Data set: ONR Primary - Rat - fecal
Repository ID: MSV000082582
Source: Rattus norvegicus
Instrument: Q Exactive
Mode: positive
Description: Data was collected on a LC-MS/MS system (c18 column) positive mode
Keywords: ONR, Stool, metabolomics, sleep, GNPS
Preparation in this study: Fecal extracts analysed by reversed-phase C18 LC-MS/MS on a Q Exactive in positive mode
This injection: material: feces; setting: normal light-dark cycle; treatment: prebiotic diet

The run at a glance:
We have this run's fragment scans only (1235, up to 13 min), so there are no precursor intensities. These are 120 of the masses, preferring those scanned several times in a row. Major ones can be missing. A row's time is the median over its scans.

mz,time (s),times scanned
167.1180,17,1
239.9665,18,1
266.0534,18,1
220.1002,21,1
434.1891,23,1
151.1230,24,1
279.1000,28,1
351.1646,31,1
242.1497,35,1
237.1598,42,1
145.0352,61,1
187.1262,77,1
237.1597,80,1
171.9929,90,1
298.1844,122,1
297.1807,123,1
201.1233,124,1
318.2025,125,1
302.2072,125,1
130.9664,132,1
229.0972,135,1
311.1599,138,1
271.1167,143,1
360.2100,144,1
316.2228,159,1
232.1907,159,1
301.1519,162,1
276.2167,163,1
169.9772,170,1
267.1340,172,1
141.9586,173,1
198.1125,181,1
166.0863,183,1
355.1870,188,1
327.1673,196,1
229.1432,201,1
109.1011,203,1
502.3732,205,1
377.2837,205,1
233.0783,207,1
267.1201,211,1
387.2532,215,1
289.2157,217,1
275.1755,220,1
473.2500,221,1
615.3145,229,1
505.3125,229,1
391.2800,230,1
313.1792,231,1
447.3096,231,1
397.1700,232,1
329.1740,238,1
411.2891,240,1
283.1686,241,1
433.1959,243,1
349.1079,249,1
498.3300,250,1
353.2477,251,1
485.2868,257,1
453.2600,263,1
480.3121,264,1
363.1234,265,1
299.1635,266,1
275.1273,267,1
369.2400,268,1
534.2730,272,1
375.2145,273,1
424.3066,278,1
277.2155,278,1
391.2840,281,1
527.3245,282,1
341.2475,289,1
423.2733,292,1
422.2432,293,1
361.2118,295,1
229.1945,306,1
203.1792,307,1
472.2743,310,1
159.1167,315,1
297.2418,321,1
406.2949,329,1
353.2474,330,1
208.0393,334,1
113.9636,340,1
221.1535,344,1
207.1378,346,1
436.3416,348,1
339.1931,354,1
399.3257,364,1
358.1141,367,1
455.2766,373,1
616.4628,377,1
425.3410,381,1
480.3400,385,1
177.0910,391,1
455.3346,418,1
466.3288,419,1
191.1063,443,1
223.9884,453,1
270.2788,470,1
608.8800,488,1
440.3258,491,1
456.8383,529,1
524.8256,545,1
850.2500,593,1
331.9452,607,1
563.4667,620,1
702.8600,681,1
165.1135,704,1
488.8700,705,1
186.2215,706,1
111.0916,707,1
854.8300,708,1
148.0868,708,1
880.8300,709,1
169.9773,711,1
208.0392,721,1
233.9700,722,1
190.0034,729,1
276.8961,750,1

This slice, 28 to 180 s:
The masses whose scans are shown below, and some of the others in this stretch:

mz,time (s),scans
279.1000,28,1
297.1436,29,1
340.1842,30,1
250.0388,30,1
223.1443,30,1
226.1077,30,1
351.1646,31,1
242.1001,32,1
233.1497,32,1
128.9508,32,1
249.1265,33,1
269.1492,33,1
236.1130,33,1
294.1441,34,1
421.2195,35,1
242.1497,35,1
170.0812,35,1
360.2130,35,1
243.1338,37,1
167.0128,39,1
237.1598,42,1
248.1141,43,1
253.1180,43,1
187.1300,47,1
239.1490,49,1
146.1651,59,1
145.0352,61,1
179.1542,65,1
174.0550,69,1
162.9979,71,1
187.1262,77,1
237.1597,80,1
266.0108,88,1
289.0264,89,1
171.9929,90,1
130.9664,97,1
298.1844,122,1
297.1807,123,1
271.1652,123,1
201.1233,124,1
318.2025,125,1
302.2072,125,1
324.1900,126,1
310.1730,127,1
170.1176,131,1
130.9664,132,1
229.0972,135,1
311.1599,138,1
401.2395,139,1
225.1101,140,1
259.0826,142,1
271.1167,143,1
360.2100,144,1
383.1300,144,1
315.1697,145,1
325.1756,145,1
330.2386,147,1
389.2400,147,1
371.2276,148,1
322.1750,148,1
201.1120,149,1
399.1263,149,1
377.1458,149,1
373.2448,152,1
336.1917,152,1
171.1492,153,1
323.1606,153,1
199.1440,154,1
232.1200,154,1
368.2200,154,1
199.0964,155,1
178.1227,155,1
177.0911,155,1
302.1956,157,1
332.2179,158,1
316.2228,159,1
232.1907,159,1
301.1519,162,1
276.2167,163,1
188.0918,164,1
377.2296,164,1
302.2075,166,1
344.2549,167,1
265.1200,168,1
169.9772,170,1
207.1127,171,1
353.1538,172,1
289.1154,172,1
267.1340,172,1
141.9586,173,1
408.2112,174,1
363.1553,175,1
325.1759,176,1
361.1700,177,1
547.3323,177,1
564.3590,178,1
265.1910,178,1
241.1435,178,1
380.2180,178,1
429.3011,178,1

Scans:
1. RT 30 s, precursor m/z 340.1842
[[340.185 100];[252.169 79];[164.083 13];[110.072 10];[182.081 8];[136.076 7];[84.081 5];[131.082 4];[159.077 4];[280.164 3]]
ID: C14H27N3NaO5+; most likely C14H27N3O5 as [M+Na]+. No structure assigned. Another ion of the same compound would help confirm this.
Peaks: m/z 84.081 C5H10N+; m/z 110.072 C5H8N3+; m/z 131.082 C5H11N2O2+; m/z 136.076 C8H10NO+; m/z 159.077 C6H11N2O3+; m/z 164.083 C8H10N3O+; m/z 182.081 C9H12NO3+; m/z 252.169 C11H23N3NaO2+; m/z 280.164 C12H23N3NaO3+; m/z 340.185 C14H27N3NaO5+ (precursor)

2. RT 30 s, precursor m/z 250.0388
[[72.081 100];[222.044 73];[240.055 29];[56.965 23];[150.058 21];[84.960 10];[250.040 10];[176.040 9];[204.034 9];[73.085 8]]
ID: Losses from the precursor: CO to 222.044. Low-mass fragments fit 72.081 C4H10N+.

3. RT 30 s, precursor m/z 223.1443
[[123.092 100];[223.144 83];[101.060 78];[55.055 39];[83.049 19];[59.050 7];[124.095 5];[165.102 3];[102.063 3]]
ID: Ion formula probably C12H19N2O2+.
Peaks: m/z 55.055 C4H7+; m/z 59.050 C3H7O+; m/z 83.049 C5H7O+; m/z 101.060 C5H9O2+; m/z 123.092 C7H11N2+; m/z 223.144 C12H19N2O2+ (precursor)

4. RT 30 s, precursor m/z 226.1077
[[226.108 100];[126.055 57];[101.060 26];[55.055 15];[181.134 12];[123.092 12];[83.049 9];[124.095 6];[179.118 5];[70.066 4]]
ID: C11H16NO4+; most likely C11H15NO4 as [M+H]+. No structure assigned.
Peaks: m/z 55.055 C4H7+; m/z 70.066 C4H8N+; m/z 83.049 C5H7O+; m/z 101.060 C5H9O2+; m/z 126.055 C6H8NO2+; m/z 226.108 C11H16NO4+ (precursor)
Ranked candidates for C11H15NO4 [M+H]+: 5-(3-hydroxy-2-methyl-4-oxo-1-pyridinyl)pentanoic acid, Cc1c(O)c(=O)ccn1CCCCC(=O)O, p=9%; Cc1cc(O)cc(=O)n1CCCCC(=O)O (in silico), p=5%; other, p=86%

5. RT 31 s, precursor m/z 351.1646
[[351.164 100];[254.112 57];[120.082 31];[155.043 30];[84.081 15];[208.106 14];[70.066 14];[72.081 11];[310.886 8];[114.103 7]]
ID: [M+Na]+ of C14H24N4O5; a weak lead is Asn-Val-Pro, CC(C)C(NC(=O)C(N)CC(N)=O)C(=O)N1CCCC1C(=O)O or something close to it.
Peaks: m/z 70.066 C4H8N+; m/z 72.081 C4H10N+; m/z 84.081 C5H10N+; m/z 114.103 C5H12N3+; m/z 120.082 C8H10N+; m/z 155.043 C4H8N2NaO3+; m/z 208.106 C8H15N3NaO2+; m/z 254.112 C9H17N3NaO4+; m/z 351.164 C14H24N4NaO5+ (precursor)

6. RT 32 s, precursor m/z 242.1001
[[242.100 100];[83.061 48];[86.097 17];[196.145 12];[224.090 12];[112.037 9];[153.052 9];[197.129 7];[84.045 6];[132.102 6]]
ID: Likely pantothenic acid, CC(C)(CO)C(O)C(=O)NCCC(=O)O (C9H17NO5, [M+Na]+).

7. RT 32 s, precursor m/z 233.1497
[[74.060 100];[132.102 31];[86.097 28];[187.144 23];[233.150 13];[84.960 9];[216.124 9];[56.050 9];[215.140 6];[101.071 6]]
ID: C10H21N2O4+; most likely C10H20N2O4 as [M+H]+. No structure assigned.
Peaks: m/z 56.050 C3H6N+; m/z 74.060 C3H8NO+; m/z 86.097 C5H12N+; m/z 101.071 C4H9N2O+; m/z 132.102 C6H14NO2+; m/z 187.144 C9H19N2O2+; m/z 215.140 C10H19N2O3+; m/z 216.124 C10H18NO4+; m/z 233.150 C10H21N2O4+ (precursor)

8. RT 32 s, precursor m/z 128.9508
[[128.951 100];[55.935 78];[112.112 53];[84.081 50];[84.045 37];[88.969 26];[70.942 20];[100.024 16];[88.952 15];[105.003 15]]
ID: Probably not a sample metabolite as such: iron adduct ion, FeC2H3NO2+. This scan alone may not settle the call.

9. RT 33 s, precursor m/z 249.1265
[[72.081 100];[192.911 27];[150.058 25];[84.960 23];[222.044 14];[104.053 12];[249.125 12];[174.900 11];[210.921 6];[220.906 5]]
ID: [M+H]+ of C10H20N2O3S; probably CSCCC(NC(=O)C(N)C(C)C)C(=O)O or a near isomer. Likely class: Carboxylic acids and derivatives.
Peaks: m/z 72.081 C4H10N+; m/z 104.053 C4H10NS+; m/z 150.058 C5H12NO2S+; m/z 249.125 C10H21N2O3S+ (precursor)

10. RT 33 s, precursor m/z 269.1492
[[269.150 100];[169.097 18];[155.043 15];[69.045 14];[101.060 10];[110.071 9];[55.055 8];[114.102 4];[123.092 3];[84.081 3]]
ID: Ion formula probably C13H21N2O4+. This scan alone may not settle the call.
Peaks: m/z 55.055 C4H7+; m/z 69.045 C3H5N2+; m/z 84.081 C5H10N+; m/z 101.060 C5H9O2+; m/z 123.092 C7H11N2+; m/z 169.097 C8H13N2O2+; m/z 269.150 C13H21N2O4+ (precursor)

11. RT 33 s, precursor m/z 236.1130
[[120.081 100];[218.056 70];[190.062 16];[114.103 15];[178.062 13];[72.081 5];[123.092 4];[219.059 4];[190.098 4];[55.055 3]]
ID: Ion formula probably C9H18NO6+. This scan alone may not settle the call.

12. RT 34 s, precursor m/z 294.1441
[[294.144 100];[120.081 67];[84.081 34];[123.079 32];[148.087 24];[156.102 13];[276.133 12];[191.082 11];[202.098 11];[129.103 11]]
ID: Ion formula probably C14H20N3O4+. Another ion of the same compound would help confirm this.
Peaks: m/z 84.081 C5H10N+; m/z 120.081 C8H10N+; m/z 123.079 C6H9N3+•; m/z 129.103 C6H13N2O+; m/z 148.087 C8H10N3+; m/z 156.102 C8H14NO2+; m/z 191.082 C10H11N2O2+; m/z 202.098 C11H12N3O+; m/z 294.144 C14H20N3O4+ (precursor)

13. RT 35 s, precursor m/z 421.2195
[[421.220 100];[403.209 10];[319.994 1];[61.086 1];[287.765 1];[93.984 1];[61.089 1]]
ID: Ion formula probably C21H34NaO7+.
Peaks: m/z 403.209 C21H32NaO6+; m/z 421.220 C21H34NaO7+ (precursor)

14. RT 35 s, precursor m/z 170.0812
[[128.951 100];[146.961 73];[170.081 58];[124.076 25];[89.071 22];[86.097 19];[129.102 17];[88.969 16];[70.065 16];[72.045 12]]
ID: Ion formula probably C8H12NO3+. Some main peaks are unassigned, so the spectrum may be mixed.

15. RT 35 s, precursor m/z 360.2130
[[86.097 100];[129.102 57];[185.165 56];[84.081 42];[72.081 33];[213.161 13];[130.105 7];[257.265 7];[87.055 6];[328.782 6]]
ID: [M+H]+ of C16H29N3O6; a weak lead is Ile-Val-Glu, CCC(C)C(N)C(=O)NC(C(=O)NC(CCC(=O)O)C(=O)O)C(C)C or something close to it.
Peaks: m/z 72.081 C4H10N+; m/z 84.081 C5H10N+; m/z 86.097 C5H12N+; m/z 87.055 C3H7N2O+; m/z 129.102 C6H13N2O+; m/z 185.165 C10H21N2O+; m/z 213.161 C11H21N2O2+

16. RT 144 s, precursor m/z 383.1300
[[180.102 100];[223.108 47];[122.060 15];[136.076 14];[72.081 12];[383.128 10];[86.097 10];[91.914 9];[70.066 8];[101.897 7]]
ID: Low-mass fragments fit 136.076 C8H10NO+, 122.060 C7H8NO+, 86.097 C5H12N+, 72.081 C4H10N+, 70.066 C4H8N+. Candidate ion formulas, none certain: C13H23N2O11+ 0.26; C14H27N2O6S2+ 0.13.

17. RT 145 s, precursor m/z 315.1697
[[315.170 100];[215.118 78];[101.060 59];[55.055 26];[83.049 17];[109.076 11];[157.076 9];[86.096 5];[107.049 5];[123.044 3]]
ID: Ion formula probably C18H23N2O3+.
Peaks: m/z 55.055 C4H7+; m/z 83.049 C5H7O+; m/z 86.096 C5H12N+; m/z 101.060 C5H9O2+; m/z 107.049 C7H7O+; m/z 109.076 C6H9N2+; m/z 123.044 C7H7O2+; m/z 157.076 C10H9N2+; m/z 215.118 C13H15N2O+; m/z 315.170 C18H23N2O3+ (precursor)

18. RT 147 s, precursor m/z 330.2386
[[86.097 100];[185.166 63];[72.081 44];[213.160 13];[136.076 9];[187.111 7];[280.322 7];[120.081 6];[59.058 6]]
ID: C16H32N3O4+; most likely C16H31N3O4 as [M+H]+. No structure assigned.
Peaks: m/z 72.081 C4H10N+; m/z 86.097 C5H12N+; m/z 120.081 C8H10N+; m/z 136.076 C8H10NO+; m/z 185.166 C10H21N2O+; m/z 213.160 C11H21N2O2+
Ranked candidates for C16H31N3O4 [M+H]+: Leu-Val-Val, CC(C)CC(N)C(=O)NC(C(=O)NC(C(=O)O)C(C)C)C(C)C, p=11%; Ile-Val-Val, CCC(C)C(N)C(=O)NC(C(=O)NC(C(=O)O)C(C)C)C(C)C, p=5%; Val-Ile-Val, CCC(C)C(NC(=O)C(N)C(C)C)C(=O)NC(C(=O)O)C(C)C, p=5%; Val-Leu-Val, CC(C)CC(NC(=O)C(N)C(C)C)C(=O)NC(C(=O)O)C(C)C, p=3%; other, p=76%

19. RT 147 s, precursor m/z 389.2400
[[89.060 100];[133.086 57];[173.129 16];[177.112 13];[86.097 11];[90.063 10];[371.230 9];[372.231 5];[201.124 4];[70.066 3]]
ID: C17H33N4O6+; most likely C17H32N4O6 as [M+H]+. No structure assigned. This scan alone may not settle the call.
Peaks: m/z 86.097 C5H12N+; m/z 89.060 C4H9O2+; m/z 133.086 C6H13O3+; m/z 173.129 C8H17N2O2+; m/z 177.112 C8H17O4+; m/z 371.230 C17H31N4O5+
Ranked candidates for C17H32N4O6 [M+H]+: CC(C)CC(NC(=O)C(N)CO)C(=O)NC(CC(C)C)C(=O)NCC(=O)O (in silico), p=10%; other, p=90%

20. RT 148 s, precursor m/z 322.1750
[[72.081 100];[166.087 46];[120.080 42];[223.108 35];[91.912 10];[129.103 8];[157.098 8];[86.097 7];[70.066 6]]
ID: [M+H]+ of C16H23N3O4; a weak lead is Val-Gly-Phe, CC(C)C(N)C(=O)NCC(=O)NC(Cc1ccccc1)C(=O)O or something close to it.
Peaks: m/z 70.066 C4H8N+; m/z 72.081 C4H10N+; m/z 86.097 C5H12N+; m/z 120.080 C8H10N+; m/z 129.103 C6H13N2O+; m/z 157.098 C7H13N2O2+; m/z 166.087 C9H12NO2+; m/z 223.108 C11H15N2O3+

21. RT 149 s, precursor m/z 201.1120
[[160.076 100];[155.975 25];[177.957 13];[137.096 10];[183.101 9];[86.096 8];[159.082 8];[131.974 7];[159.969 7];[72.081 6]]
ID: Ion formula probably C10H17O4+. Another ion of the same compound would help confirm this. Some main peaks are unassigned, so the spectrum may be mixed.

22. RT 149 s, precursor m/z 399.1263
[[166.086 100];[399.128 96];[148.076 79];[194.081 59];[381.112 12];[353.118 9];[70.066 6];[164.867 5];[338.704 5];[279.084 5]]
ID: Likely Riboflavin, Cc1cc2nc3c(=O)[nH]c(=O)nc-3n(CC(O)C(O)C(O)CO)c2cc1C (C17H20N4O6, [M+Na]+).
Peaks: m/z 70.066 C4H8N+; m/z 148.076 C9H10NO+; m/z 166.086 C9H12NO2+; m/z 194.081 C10H12NO3+; m/z 279.084 C12H16NaO6+; m/z 399.128 C17H20N4NaO6+ (precursor)
Ranked candidates for C17H20N4O6 [M+Na]+: Riboflavin, Cc1cc2nc3c(=O)[nH]c(=O)nc-3n(CC(O)C(O)C(O)CO)c2cc1C, p=86%; other, p=14%

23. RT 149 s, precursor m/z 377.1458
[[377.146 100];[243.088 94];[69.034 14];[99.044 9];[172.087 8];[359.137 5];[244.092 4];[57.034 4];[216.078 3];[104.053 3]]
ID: Elutes with scan 22, and the two masses fit one molecule, C17H20N4O6, as [M+Na]+ there and [M+H]+ here. Level 2: Riboflavin | C17H20N4O6 | [M+H]+ | C(C(O)C(O)C(O)CO)n1c2nc(=O)nc(O)c-2nc2cc(C)c(C)cc21.
Peaks: m/z 57.034 C3H5O+; m/z 69.034 C4H5O+; m/z 99.044 C5H7O2+; m/z 172.087 C10H10N3+; m/z 243.088 C12H11N4O2+ from *n1c2nc(=O)nc(O)c-2nc2cc(C)c(C)cc21; m/z 377.146 C17H21N4O6+ (precursor)

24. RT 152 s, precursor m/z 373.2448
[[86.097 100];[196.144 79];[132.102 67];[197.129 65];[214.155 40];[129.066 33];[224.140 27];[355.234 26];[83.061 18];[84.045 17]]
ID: C17H33N4O5+; most likely C17H32N4O5 as [M+H]+. No structure assigned.
Peaks: m/z 83.061 C4H7N2+; m/z 84.045 C4H6NO+; m/z 86.097 C5H12N+; m/z 129.066 C5H9N2O2+; m/z 132.102 C6H14NO2+; m/z 196.144 C10H18N3O+; m/z 197.129 C10H17N2O2+; m/z 214.155 C10H20N3O2+; m/z 224.140 C11H18N3O2+; m/z 355.234 C17H31N4O4+
Ranked candidates for C17H32N4O5 [M+H]+: Gln-Ile-Leu, CCC(C)C(NC(=O)C(N)CCC(N)=O)C(=O)NC(CC(C)C)C(=O)O, p=13%; Gln-Leu-Leu, CC(C)CC(NC(=O)C(CC(C)C)NC(=O)C(N)CCC(N)=O)C(=O)O, p=12%; Gln-Leu-Ile, CCC(C)C(NC(=O)C(CC(C)C)NC(=O)C(N)CCC(N)=O)C(=O)O, p=8%; Gln-Ile-Ile, CCC(C)C(NC(=O)C(NC(=O)C(N)CCC(N)=O)C(C)CC)C(=O)O, p=6%; other, p=61%

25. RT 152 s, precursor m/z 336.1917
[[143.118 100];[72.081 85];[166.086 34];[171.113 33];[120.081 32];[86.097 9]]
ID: [M+H]+ of C17H25N3O4; a weak lead is Ala-Val-Phe, CC(N)C(=O)NC(C(=O)NC(Cc1ccccc1)C(=O)O)C(C)C or something close to it. Likely class: Polypeptides.
Peaks: m/z 72.081 C4H10N+; m/z 86.097 C5H12N+; m/z 120.081 C8H10N+; m/z 143.118 C7H15N2O+; m/z 166.086 C9H12NO2+; m/z 171.113 C8H15N2O2+
Ranked candidates for C17H25N3O4 [M+H]+: Ala-Val-Phe, CC(N)C(=O)NC(C(=O)NC(Cc1ccccc1)C(=O)O)C(C)C, p=25%; Val-Ala-Phe, CC(NC(=O)C(N)C(C)C)C(=O)NC(Cc1ccccc1)C(=O)O, p=7%; other, p=68%

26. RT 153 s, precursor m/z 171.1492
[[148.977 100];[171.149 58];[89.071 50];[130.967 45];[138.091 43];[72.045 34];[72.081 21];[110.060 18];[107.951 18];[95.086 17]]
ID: Ion formula probably C9H19N2O+. Some main peaks are unassigned, so the spectrum may be mixed.

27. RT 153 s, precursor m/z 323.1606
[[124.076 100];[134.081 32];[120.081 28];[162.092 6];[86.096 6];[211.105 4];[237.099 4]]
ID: Ion formula probably C16H23N2O5+.
Peaks: m/z 86.096 C5H12N+; m/z 120.081 C8H10N+; m/z 124.076 C7H10NO+; m/z 134.081 C5H12NO3+; m/z 162.092 C10H12NO+

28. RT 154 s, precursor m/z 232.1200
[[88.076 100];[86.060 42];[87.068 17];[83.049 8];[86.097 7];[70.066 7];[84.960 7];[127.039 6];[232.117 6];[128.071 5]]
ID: Ion formula probably C10H18NO5+.
Peaks: m/z 70.066 C4H8N+; m/z 83.049 C5H7O+; m/z 86.060 C4H8NO+; m/z 86.097 C5H12N+; m/z 88.076 C4H10NO+; m/z 127.039 C6H7O3+; m/z 128.071 C6H10NO2+; m/z 232.117 C10H18NO5+ (precursor)

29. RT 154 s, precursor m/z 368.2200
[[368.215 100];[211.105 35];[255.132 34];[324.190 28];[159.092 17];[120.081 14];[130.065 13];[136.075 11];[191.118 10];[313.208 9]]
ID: Low-mass fragments fit 159.092 C10H11N2+, 130.065 C9H8N+, 120.081 C8H10N+.

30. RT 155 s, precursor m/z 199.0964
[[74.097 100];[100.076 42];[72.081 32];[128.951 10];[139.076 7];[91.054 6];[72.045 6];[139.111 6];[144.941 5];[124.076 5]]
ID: Ion formula probably C10H15O4+. This scan alone may not settle the call. Some main peaks are unassigned, so the spectrum may be mixed.

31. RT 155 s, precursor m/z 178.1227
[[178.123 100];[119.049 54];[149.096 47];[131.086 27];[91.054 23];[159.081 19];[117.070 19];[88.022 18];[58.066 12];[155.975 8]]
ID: C11H16NO+; most likely C11H15NO as [M+H]+. No structure assigned.
Peaks: m/z 58.066 C3H8N+; m/z 91.054 C7H7+; m/z 117.070 C9H9+; m/z 119.049 C8H7O+; m/z 131.086 C10H11+; m/z 149.096 C10H13O+; m/z 178.123 C11H16NO+ (precursor)

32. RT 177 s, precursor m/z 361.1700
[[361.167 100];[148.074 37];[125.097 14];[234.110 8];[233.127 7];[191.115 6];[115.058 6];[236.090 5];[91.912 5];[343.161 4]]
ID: Candidate ion formulas, none certain: C13H29O11+ 0.72. Top candidate: [M+H]+ of C13H28O11. Under C13H29O11+: fragment formulas: 343.161 C13H27O10+, 125.097 C8H13O+.

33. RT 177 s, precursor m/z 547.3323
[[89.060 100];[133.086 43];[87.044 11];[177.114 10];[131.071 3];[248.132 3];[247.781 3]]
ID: Likely dodecaethylene glycol, OCCOCCOCCOCCOCCOCCOCCOCCOCCOCCOCCOCCO (C24H50O13, [M+H]+).
Peaks: m/z 87.044 C4H7O2+; m/z 89.060 C4H9O2+ from *CCOCCO; m/z 133.086 C6H13O3+ from *CCOCCOCCO
Ranked candidates for C24H50O13 [M+H]+: dodecaethylene glycol, OCCOCCOCCOCCOCCOCCOCCOCCOCCOCCOCCOCCO, p=84%; other, p=16%

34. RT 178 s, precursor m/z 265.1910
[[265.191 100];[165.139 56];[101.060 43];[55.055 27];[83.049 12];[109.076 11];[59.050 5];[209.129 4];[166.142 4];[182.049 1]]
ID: Ion formula probably C15H25N2O2+.
Peaks: m/z 55.055 C4H7+; m/z 59.050 C3H7O+; m/z 83.049 C5H7O+; m/z 101.060 C5H9O2+; m/z 109.076 C6H9N2+; m/z 165.139 C10H17N2+; m/z 209.129 C11H17N2O2+; m/z 265.191 C15H25N2O2+ (precursor)

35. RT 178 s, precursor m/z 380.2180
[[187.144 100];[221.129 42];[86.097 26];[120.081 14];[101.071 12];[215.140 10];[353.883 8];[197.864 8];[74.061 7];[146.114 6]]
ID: C19H30N3O5+; most likely C19H29N3O5 as [M+H]+. No structure assigned.
Peaks: m/z 74.061 C3H8NO+; m/z 86.097 C5H12N+; m/z 101.071 C4H9N2O+; m/z 120.081 C8H10N+; m/z 187.144 C9H19N2O2+; m/z 215.140 C10H19N2O3+; m/z 221.129 C12H17N2O2+
Ranked candidates for C19H29N3O5 [M+H]+: Thr-Phe-Ile, CCC(C)C(NC(=O)C(Cc1ccccc1)NC(=O)C(N)C(C)O)C(=O)O, p=16%; Thr-Phe-Leu, CC(C)CC(NC(=O)C(Cc1ccccc1)NC(=O)C(N)C(C)O)C(=O)O, p=5%; other, p=79%

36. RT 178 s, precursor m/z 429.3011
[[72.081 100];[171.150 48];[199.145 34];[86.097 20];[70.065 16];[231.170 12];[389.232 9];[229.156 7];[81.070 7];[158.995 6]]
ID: Low-mass fragments fit 171.150 C9H19N2O+, 86.097 C5H12N+, 81.070 C6H9+, 72.081 C4H10N+, 70.065 C4H8N+.

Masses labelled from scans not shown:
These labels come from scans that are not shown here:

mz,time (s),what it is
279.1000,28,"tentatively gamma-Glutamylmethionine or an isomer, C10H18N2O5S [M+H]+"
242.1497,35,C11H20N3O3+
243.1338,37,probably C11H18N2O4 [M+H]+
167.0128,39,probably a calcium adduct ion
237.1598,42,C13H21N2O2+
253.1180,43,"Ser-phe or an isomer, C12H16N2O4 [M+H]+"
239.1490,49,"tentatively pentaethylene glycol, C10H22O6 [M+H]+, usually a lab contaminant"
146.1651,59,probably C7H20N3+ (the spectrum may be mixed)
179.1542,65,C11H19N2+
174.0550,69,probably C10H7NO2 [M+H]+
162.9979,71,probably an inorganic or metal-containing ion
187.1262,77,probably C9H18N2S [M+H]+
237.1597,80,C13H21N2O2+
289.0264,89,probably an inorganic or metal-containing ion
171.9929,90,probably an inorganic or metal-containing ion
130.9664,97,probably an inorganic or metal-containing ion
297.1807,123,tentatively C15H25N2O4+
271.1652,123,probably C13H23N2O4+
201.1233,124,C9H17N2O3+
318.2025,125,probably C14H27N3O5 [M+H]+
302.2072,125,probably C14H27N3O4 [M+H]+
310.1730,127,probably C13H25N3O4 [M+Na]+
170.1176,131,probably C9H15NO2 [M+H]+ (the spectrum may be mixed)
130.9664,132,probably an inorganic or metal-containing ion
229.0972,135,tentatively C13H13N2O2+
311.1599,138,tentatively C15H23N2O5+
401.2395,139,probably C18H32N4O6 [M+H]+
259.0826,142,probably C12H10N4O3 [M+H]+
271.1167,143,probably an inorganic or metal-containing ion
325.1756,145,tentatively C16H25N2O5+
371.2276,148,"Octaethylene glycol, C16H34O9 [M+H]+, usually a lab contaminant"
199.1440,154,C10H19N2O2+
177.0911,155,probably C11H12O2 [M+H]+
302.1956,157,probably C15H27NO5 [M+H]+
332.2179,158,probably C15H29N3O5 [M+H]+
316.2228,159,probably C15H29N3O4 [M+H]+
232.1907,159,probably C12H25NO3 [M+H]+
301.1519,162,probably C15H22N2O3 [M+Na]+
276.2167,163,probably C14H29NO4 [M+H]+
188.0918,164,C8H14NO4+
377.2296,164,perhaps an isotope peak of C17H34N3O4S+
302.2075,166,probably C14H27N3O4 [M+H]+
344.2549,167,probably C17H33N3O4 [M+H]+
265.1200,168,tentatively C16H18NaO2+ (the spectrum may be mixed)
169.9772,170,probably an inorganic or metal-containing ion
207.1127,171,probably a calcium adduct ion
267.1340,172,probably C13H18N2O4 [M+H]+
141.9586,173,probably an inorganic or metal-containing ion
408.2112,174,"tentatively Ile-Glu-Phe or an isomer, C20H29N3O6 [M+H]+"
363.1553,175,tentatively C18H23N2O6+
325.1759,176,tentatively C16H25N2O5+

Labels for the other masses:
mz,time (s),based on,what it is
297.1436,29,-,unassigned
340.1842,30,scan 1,probably C14H27N3O5 [M+Na]+
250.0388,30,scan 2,unassigned
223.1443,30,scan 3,tentatively C12H19N2O2+
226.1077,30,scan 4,probably C11H15NO4 [M+H]+
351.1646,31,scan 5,"tentatively Asn-Val-Pro or an isomer, C14H24N4O5 [M+Na]+"
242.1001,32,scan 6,"likely pantothenic acid, C9H17NO5 [M+Na]+"
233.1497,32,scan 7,probably C10H20N2O4 [M+H]+
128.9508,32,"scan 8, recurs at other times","probably an iron adduct ion (perhaps background, or a peak's tail)"
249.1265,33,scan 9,"likely CSCCC(NC(=O)C(N)C(C)C)C(=O)O or an isomer, C10H20N2O3S [M+H]+"
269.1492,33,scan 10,tentatively C13H21N2O4+
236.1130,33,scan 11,tentatively C9H18NO6+
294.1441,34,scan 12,tentatively C14H20N3O4+
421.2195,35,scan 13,tentatively C21H34NaO7+
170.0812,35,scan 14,tentatively C8H12NO3+ (the spectrum may be mixed)
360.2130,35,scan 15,"tentatively Ile-Val-Glu or an isomer, C16H29N3O6 [M+H]+"
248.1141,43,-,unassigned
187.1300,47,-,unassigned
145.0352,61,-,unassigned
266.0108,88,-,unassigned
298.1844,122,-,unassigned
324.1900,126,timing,probably [M+Na]+ of the molecule that gives 302.2072 (C14H27N3O4)
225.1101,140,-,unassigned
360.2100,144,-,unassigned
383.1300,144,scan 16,unassigned
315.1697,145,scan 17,tentatively C18H23N2O3+
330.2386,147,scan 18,probably C16H31N3O4 [M+H]+
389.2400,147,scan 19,probably C17H32N4O6 [M+H]+
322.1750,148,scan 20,"tentatively Val-Gly-Phe or an isomer, C16H23N3O4 [M+H]+"
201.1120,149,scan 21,tentatively C10H17O4+ (the spectrum may be mixed)
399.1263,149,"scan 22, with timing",probably [M+Na]+ of the molecule that gives 377.1458 (putatively Riboflavin)
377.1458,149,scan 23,"putatively Riboflavin, C17H20N4O6 [M+H]+"
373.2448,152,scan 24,probably C17H32N4O5 [M+H]+
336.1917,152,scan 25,"tentatively Ala-Val-Phe or an isomer, C17H25N3O4 [M+H]+"
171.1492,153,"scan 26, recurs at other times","tentatively C9H19N2O+ (the spectrum may be mixed) (perhaps background, or a peak's tail)"
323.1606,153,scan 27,tentatively C16H23N2O5+
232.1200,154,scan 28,tentatively C10H18NO5+
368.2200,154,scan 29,unassigned
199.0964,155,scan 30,tentatively C10H15O4+ (the spectrum may be mixed)
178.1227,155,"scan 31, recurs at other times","probably C11H15NO [M+H]+ (perhaps background, or a peak's tail)"
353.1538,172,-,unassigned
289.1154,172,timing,probably [M+Na]+ of the molecule that gives 267.1340 (C13H18N2O4)
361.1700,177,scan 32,unassigned
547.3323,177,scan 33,"likely dodecaethylene glycol, C24H50O13 [M+H]+, usually a lab contaminant"
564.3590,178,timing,"probably [M+NH4]+ of the molecule that gives 547.3323 (likely dodecaethylene glycol), usually a lab contaminant"
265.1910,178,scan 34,tentatively C15H25N2O2+
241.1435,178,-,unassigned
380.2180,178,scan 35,probably C19H29N3O5 [M+H]+
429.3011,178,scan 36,unassigned

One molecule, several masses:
- At 125 s, 2 masses probably come from one molecule, C14H27N3O4: 302.2072 [M+H]+ and 324.1900 [M+Na]+.
- At 149 s, 2 masses probably come from one molecule, putatively Riboflavin (C17H20N4O6): 377.1458 [M+H]+ and 399.1263 [M+Na]+.
- At 172 s, 2 masses probably come from one molecule, C13H18N2O4: 267.1340 [M+H]+ and 289.1154 [M+Na]+.
- At 177 s, 2 masses probably come from one molecule, likely dodecaethylene glycol (C24H50O13), usually a lab contaminant: 547.3323 [M+H]+ and 564.3590 [M+NH4]+.